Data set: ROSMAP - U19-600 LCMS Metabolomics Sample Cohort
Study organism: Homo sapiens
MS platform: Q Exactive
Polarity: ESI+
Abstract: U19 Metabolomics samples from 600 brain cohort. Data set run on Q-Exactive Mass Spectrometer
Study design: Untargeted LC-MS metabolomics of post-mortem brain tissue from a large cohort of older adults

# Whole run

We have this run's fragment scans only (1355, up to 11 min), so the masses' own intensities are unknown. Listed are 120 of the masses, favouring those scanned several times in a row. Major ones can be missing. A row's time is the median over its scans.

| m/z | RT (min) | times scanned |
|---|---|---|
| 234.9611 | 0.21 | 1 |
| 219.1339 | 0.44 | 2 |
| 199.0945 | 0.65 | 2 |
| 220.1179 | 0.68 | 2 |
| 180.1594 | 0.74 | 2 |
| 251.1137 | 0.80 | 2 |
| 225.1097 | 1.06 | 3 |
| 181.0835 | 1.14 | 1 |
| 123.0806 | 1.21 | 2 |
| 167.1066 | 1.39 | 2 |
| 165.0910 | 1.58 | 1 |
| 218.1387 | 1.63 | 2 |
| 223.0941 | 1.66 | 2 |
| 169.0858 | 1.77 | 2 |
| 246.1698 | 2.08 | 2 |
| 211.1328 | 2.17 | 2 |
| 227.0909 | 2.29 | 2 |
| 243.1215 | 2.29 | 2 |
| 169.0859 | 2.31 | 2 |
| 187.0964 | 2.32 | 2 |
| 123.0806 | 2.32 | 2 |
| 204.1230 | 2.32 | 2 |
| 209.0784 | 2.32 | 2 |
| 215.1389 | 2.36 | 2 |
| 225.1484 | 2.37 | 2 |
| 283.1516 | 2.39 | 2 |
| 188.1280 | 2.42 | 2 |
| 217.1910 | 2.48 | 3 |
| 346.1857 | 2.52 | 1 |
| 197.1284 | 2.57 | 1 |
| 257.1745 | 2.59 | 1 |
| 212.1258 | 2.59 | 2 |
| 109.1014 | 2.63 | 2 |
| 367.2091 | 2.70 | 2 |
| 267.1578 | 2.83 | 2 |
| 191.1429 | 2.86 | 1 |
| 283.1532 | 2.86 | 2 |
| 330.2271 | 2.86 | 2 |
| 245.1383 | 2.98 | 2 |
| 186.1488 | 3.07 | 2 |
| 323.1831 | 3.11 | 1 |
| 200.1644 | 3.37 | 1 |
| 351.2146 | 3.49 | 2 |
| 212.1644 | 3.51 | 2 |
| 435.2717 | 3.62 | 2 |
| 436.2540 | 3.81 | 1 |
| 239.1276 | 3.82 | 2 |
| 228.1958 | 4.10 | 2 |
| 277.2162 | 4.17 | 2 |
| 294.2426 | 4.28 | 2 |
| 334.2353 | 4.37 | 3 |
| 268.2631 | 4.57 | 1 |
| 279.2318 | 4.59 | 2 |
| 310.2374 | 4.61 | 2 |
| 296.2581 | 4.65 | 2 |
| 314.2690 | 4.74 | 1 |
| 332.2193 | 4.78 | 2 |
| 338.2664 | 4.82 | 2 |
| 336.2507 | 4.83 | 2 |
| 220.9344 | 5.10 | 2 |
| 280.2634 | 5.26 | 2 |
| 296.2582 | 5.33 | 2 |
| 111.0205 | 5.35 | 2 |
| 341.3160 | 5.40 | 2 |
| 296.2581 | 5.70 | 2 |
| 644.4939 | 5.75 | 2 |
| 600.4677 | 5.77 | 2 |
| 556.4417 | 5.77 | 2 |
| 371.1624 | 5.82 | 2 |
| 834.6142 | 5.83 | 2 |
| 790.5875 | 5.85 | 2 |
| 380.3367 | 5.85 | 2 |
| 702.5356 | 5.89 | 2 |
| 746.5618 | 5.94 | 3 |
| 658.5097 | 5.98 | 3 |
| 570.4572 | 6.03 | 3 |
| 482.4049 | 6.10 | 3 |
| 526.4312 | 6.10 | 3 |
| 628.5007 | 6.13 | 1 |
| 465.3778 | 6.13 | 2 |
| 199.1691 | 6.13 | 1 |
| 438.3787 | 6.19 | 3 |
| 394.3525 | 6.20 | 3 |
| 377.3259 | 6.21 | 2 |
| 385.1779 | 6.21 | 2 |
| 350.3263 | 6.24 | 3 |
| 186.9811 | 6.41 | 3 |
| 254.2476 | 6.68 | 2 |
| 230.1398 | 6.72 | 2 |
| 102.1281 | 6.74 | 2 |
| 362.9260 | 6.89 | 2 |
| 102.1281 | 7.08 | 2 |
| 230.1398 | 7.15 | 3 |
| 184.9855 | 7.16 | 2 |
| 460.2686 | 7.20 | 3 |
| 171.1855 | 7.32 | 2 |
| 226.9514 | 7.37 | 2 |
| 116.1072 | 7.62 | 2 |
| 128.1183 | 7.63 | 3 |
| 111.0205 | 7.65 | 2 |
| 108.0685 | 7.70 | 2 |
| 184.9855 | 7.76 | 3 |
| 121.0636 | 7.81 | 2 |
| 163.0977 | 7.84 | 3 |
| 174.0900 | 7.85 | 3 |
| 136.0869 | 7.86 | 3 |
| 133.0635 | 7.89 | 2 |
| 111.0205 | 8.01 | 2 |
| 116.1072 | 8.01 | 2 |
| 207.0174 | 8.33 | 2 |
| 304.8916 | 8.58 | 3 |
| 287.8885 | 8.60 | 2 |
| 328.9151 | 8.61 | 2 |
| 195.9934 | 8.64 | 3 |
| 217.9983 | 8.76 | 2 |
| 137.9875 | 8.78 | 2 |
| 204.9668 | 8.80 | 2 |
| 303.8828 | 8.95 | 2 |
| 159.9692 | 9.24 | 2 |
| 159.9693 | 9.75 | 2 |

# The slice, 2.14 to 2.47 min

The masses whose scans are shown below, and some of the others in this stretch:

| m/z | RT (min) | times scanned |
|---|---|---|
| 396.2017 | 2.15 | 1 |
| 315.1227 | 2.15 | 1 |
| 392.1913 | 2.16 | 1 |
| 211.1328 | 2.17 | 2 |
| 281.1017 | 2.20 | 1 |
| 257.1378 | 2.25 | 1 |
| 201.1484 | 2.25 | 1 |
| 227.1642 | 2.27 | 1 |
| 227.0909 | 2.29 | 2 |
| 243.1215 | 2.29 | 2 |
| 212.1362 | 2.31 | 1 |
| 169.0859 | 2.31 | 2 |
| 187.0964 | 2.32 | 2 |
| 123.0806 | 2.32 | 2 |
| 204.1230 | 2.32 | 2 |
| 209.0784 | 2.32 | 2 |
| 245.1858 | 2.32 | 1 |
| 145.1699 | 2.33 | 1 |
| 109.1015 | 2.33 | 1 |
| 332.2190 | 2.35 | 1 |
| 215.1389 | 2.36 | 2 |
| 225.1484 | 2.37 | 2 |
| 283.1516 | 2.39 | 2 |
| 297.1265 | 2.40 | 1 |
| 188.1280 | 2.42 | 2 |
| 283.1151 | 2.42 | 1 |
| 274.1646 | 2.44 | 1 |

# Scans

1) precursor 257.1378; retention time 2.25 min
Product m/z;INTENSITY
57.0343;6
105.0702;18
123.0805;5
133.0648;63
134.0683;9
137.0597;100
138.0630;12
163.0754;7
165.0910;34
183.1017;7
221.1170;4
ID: Likely formula C13H20O5 ([M+H]+, ion C13H21O5+).
Peak assignments: 57.0343 = C3H5O+ | 105.0702 = C8H9+ (C5H12O5 lost) | 123.0805 = C8H11O+ (C5H10O4 lost) | 133.0648 = C9H9O+ | 137.0597 = C8H9O2+ (C5H12O3 lost) | 163.0754 = C10H11O2+ | 165.0910 = C10H13O2+ (C3H8O3 lost) | 183.1017 = C10H15O3+ (C3H6O2 lost) | 221.1170 = C13H17O3+ (2 H2O lost)
Chance of each structure for C13H20O5 [M+H]+: 2-[4-(3-Hydroxypropyl)-2-methoxyphenoxy]-1,3-propanediol, COc1cc(CCCO)ccc1OC(CO)CO, p=18% | none of these, p=82%

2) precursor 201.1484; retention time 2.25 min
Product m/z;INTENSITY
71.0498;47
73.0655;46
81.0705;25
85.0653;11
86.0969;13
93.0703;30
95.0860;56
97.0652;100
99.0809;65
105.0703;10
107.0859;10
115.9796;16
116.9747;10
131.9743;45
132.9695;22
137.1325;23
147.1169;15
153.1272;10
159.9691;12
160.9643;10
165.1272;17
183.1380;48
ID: Formula only (level 4): ion C11H21O3+; adduct uncertain.
Peak assignments: 71.0498 = C4H7O+ (C7H14O2 lost) | 73.0655 = C4H9O+ (C7H12O2 lost) | 81.0705 = C6H9+ (C5H12O3 lost) | 85.0653 = C5H9O+ (C6H12O2 lost) | 93.0703 = C7H9+ | 95.0860 = C7H11+ (C4H10O3 lost) | 97.0652 = C6H9O+ (C5H12O2 lost) | 99.0809 = C6H11O+ (C5H10O2 lost) | 105.0703 = C8H9+ | 107.0859 = C8H11+ | 137.1325 = C10H17+ (CH2O2 + H2O lost) | 147.1169 = C11H15+ (3 H2O lost) | 153.1272 = C10H17O+ (CH4O2 lost) | 165.1272 = C11H17O+ (2 H2O lost) | 183.1380 = C11H19O2+ (H2O lost)

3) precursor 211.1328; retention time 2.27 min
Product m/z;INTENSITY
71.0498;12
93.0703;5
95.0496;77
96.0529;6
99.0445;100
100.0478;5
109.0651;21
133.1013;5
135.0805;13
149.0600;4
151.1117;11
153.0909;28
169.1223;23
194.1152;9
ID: The ion is C12H19O3+.
Peak assignments: 71.0498 = C4H7O+ (C8H12O2 lost) | 93.0703 = C7H9+ (C5H10O3 lost) | 95.0496 = C6H7O+ (C6H12O2 lost) | 99.0445 = C5H7O2+ (C7H12O lost) | 109.0651 = C7H9O+ (C5H10O2 lost) | 133.1013 = C10H13+ (C2H6O3 lost) | 135.0805 = C9H11O+ (C3H8O2 lost) | 149.0600 = C9H9O2+ | 151.1117 = C10H15O+ (C2H4O2 lost) | 153.0909 = C9H13O2+ (C3H6O lost) | 169.1223 = C10H17O2+ (C2H2O lost)

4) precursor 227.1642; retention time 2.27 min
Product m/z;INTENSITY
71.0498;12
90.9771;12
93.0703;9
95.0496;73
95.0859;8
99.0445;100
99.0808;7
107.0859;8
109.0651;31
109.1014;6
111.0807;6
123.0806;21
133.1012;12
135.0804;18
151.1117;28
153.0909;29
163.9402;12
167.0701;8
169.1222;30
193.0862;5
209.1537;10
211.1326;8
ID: The ion is C13H23O3+.
Peak assignments: 71.0498 = C4H7O+ (C9H16O2 lost) | 93.0703 = C7H9+ (C6H14O3 lost) | 95.0496 = C6H7O+ (C7H16O2 lost) | 95.0859 = C7H11+ (C6H12O3 lost) | 99.0445 = C5H7O2+ (C8H16O lost) | 99.0808 = C6H11O+ (C7H12O2 lost) | 107.0859 = C8H11+ (C5H12O3 lost) | 109.0651 = C7H9O+ (C6H14O2 lost) | 109.1014 = C8H13+ (C5H10O3 lost) | 111.0807 = C7H11O+ (C6H12O2 lost) | 123.0806 = C8H11O+ (C5H12O2 lost) | 133.1012 = C10H13+ | 151.1117 = C10H15O+ (C3H8O2 lost) | 153.0909 = C9H13O2+ (C4H10O lost) | 169.1222 = C10H17O2+ (C3H6O lost) | 209.1537 = C13H21O2+ (H2O lost) | 211.1326 = C12H19O3+ (CH4 lost)

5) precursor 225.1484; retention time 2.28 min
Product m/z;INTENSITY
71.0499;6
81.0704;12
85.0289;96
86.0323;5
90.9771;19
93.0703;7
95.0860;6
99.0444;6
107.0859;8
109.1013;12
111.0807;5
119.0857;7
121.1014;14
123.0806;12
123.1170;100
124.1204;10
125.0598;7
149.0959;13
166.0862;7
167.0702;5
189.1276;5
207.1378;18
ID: The ion is C13H21O3+.
Peak assignments: 71.0499 = C4H7O+ (C9H14O2 lost) | 81.0704 = C6H9+ (C7H12O3 lost) | 85.0289 = C4H5O2+ (C9H16O lost) | 93.0703 = C7H9+ (C6H12O3 lost) | 95.0860 = C7H11+ (C6H10O3 lost) | 99.0444 = C5H7O2+ (C8H14O lost) | 107.0859 = C8H11+ (C5H10O3 lost) | 109.1013 = C8H13+ (C5H8O3 lost) | 111.0807 = C7H11O+ (C6H10O2 lost) | 119.0857 = C9H11+ (C4H10O3 lost) | 121.1014 = C9H13+ (C4H8O3 lost) | 123.0806 = C8H11O+ (C5H10O2 lost) | 123.1170 = C9H15+ (C4H6O3 lost) | 125.0598 = C7H9O2+ (C6H12O lost) | 149.0959 = C10H13O+ (C3H8O2 lost) | 167.0702 = C9H11O3+ (C4H10 lost) | 189.1276 = C13H17O+ (2 H2O lost) | 207.1378 = C13H19O2+ (H2O lost)

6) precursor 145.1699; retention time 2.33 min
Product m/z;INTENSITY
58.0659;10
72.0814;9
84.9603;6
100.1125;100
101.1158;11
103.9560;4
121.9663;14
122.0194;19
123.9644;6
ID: Likely formula C8H20N2 ([M+H]+, ion C8H21N2+). Class: Organonitrogen compounds.
Peak assignments: 58.0659 = C3H8N+ (C5H13N lost) | 72.0814 = C4H10N+ (C4H11N lost) | 100.1125 = C6H14N+ (C2H7N lost)

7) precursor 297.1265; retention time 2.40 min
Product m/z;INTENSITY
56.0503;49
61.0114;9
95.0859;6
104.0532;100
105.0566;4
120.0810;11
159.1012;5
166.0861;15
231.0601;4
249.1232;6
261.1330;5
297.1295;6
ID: Neutral formula C14H20N2O3S ([M+H]+); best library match H-Met-Phe-OH, SMILES CSCCC(N)C(=O)NC(Cc1ccccc1)C(=O)O. Regioisomers cannot be ruled out by MS2.
Peak assignments: 56.0503 = C3H6N+ | 61.0114 = C2H5S+ | 95.0859 = C7H11+ | 104.0532 = C4H10NS+ from *C(N)CCSC | 120.0810 = C8H10N+ phenylalanine immonium | 166.0861 = C9H12NO2+ from *NC(Cc1ccccc1)C(=O)O | 249.1232 = C13H17N2O3+ (CH4S lost) | 297.1295 = C14H21N2O3S+ (precursor)

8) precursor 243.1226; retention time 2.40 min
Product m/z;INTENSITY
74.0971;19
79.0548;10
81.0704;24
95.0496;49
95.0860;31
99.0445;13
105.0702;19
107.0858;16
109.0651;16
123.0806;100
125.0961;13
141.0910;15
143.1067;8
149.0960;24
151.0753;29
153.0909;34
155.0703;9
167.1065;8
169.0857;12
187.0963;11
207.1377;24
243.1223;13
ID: The ion is C12H19O5+.
Peak assignments: 79.0548 = C6H7+ (C6H12O5 lost) | 81.0704 = C6H9+ (C6H10O5 lost) | 95.0496 = C6H7O+ (C6H12O4 lost) | 95.0860 = C7H11+ (C5H8O5 lost) | 99.0445 = C5H7O2+ (C7H12O3 lost) | 105.0702 = C8H9+ (C4H10O5 lost) | 107.0858 = C8H11+ (C4H8O5 lost) | 109.0651 = C7H9O+ (C5H10O4 lost) | 123.0806 = C8H11O+ (C4H8O4 lost) | 125.0961 = C8H13O+ (C4H6O4 lost) | 141.0910 = C8H13O2+ (C4H6O3 lost) | 143.1067 = C8H15O2+ (C4H4O3 lost) | 149.0960 = C10H13O+ (C2H6O4 lost) | 151.0753 = C9H11O2+ (C3H8O3 lost) | 153.0909 = C9H13O2+ (C3H6O3 lost) | 155.0703 = C8H11O3+ (C4H8O2 lost) | 167.1065 = C10H15O2+ (C2H4O3 lost) | 169.0857 = C9H13O3+ (C3H6O2 lost) | 187.0963 = C9H15O4+ (C3H4O lost) | 243.1223 = C12H19O5+ (precursor)

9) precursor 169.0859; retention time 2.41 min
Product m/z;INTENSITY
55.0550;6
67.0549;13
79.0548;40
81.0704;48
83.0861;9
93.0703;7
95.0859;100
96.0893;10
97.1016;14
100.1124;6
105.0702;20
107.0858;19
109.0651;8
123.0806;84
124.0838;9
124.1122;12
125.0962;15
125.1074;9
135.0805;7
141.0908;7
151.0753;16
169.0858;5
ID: The ion is C9H13O3+.
Peak assignments: 55.0550 = C4H7+ (C5H6O3 lost) | 67.0549 = C5H7+ (C4H6O3 lost) | 79.0548 = C6H7+ (C3H6O3 lost) | 81.0704 = C6H9+ (C3H4O3 lost) | 83.0861 = C6H11+ (C3H2O3 lost) | 93.0703 = C7H9+ (C2H4O3 lost) | 95.0859 = C7H11+ (C2H2O3 lost) | 97.1016 = C7H13+ (C2O3 lost) | 105.0702 = C8H9+ (CH2O2 + H2O lost) | 107.0858 = C8H11+ (CH2O3 lost) | 109.0651 = C7H9O+ (C2H4O2 lost) | 123.0806 = C8H11O+ (CH2O2 lost) | 125.0962 = C8H13O+ (CO2 lost) | 141.0908 = C8H13O2+ (CO lost) | 151.0753 = C9H11O2+ (H2O lost) | 169.0858 = C9H13O3+ (precursor)

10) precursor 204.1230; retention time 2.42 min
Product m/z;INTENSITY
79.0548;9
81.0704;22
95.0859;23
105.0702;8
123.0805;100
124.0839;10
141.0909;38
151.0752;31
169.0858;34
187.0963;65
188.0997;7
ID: The ion is C9H18NO4+.
Peak assignments: 79.0548 = C6H7+ | 81.0704 = C6H9+ (C3H9NO4 lost) | 95.0859 = C7H11+ (C2H7NO4 lost) | 105.0702 = C8H9+ | 123.0805 = C8H11O+ | 141.0909 = C8H13O2+ (CH5NO2 lost) | 151.0752 = C9H11O2+ (2 H2O + NH3 lost) | 169.0858 = C9H13O3+ (H2O + NH3 lost) | 187.0963 = C9H15O4+ (NH3 lost)

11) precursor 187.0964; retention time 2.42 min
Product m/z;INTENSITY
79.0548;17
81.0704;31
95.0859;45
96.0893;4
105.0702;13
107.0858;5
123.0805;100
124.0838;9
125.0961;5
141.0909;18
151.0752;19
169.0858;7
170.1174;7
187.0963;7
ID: The ion is C9H15O4+.
Peak assignments: 79.0548 = C6H7+ (C3H8O4 lost) | 81.0704 = C6H9+ (C3H6O4 lost) | 95.0859 = C7H11+ (C2H4O4 lost) | 105.0702 = C8H9+ | 107.0858 = C8H11+ (CH4O4 lost) | 123.0805 = C8H11O+ (CH2O2 + H2O lost) | 125.0961 = C8H13O+ (CH2O3 lost) | 141.0909 = C8H13O2+ (CH2O2 lost) | 151.0752 = C9H11O2+ (2 H2O lost) | 169.0858 = C9H13O3+ (H2O lost) | 187.0963 = C9H15O4+ (precursor)

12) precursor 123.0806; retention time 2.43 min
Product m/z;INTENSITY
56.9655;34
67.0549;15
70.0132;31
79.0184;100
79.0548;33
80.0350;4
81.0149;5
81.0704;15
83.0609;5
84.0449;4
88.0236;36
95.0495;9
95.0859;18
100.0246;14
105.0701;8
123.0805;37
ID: Likely formula C8H10O ([M+H]+, ion C8H11O+).
Peak assignments: 67.0549 = C5H7+ (C3H4O lost) | 79.0184 = C5H3O+ (C3H8 lost) | 79.0548 = C6H7+ (C2H4O lost) | 81.0704 = C6H9+ (C2H2O lost) | 95.0495 = C6H7O+ (C2H4 lost) | 95.0859 = C7H11+ (CO lost) | 105.0701 = C8H9+ (H2O lost) | 123.0805 = C8H11O+ (precursor)

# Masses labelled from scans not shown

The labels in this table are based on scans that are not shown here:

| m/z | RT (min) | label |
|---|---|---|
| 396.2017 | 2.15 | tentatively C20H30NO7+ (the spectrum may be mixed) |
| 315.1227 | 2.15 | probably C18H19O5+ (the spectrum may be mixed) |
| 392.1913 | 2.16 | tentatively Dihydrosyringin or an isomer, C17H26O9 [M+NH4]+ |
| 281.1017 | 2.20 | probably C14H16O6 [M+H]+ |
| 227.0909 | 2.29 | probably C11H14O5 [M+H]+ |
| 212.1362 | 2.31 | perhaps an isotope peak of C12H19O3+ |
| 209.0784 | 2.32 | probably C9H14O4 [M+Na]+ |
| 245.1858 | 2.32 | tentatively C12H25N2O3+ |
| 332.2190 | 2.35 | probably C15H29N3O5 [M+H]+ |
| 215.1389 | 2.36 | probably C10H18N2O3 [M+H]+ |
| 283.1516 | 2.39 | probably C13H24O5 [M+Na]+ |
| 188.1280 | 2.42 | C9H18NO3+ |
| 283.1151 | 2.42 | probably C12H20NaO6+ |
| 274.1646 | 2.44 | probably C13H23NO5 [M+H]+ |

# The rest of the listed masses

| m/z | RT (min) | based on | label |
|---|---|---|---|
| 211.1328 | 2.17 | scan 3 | C12H19O3+ |
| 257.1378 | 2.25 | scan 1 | probably C13H20O5 [M+H]+ |
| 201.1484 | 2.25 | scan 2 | C11H21O3+ |
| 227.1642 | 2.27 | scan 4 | C13H23O3+ |
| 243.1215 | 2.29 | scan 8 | C12H19O5+ |
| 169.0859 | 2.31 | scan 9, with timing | probably [M+H-H2O]+ of the molecule that gives 209.0784 (C9H14O4) |
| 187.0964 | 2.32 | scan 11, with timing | probably [M+H]+ of the molecule that gives 209.0784 (C9H14O4) |
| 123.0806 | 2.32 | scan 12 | probably C8H10O [M+H]+ |
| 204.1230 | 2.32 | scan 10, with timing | probably [M+NH4]+ of the molecule that gives 209.0784 (C9H14O4) |
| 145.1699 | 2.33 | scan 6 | probably C8H20N2 [M+H]+ |
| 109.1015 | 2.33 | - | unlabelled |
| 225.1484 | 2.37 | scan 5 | C13H21O3+ |
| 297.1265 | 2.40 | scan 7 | putatively H-Met-Phe-OH, C14H20N2O3S [M+H]+ |

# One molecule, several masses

- At 2.32 min, 4 masses probably come from one molecule, C9H14O4: 209.0784 [M+Na]+, 187.0964 [M+H]+, 204.1230 [M+NH4]+ and 169.0859 [M+H-H2O]+.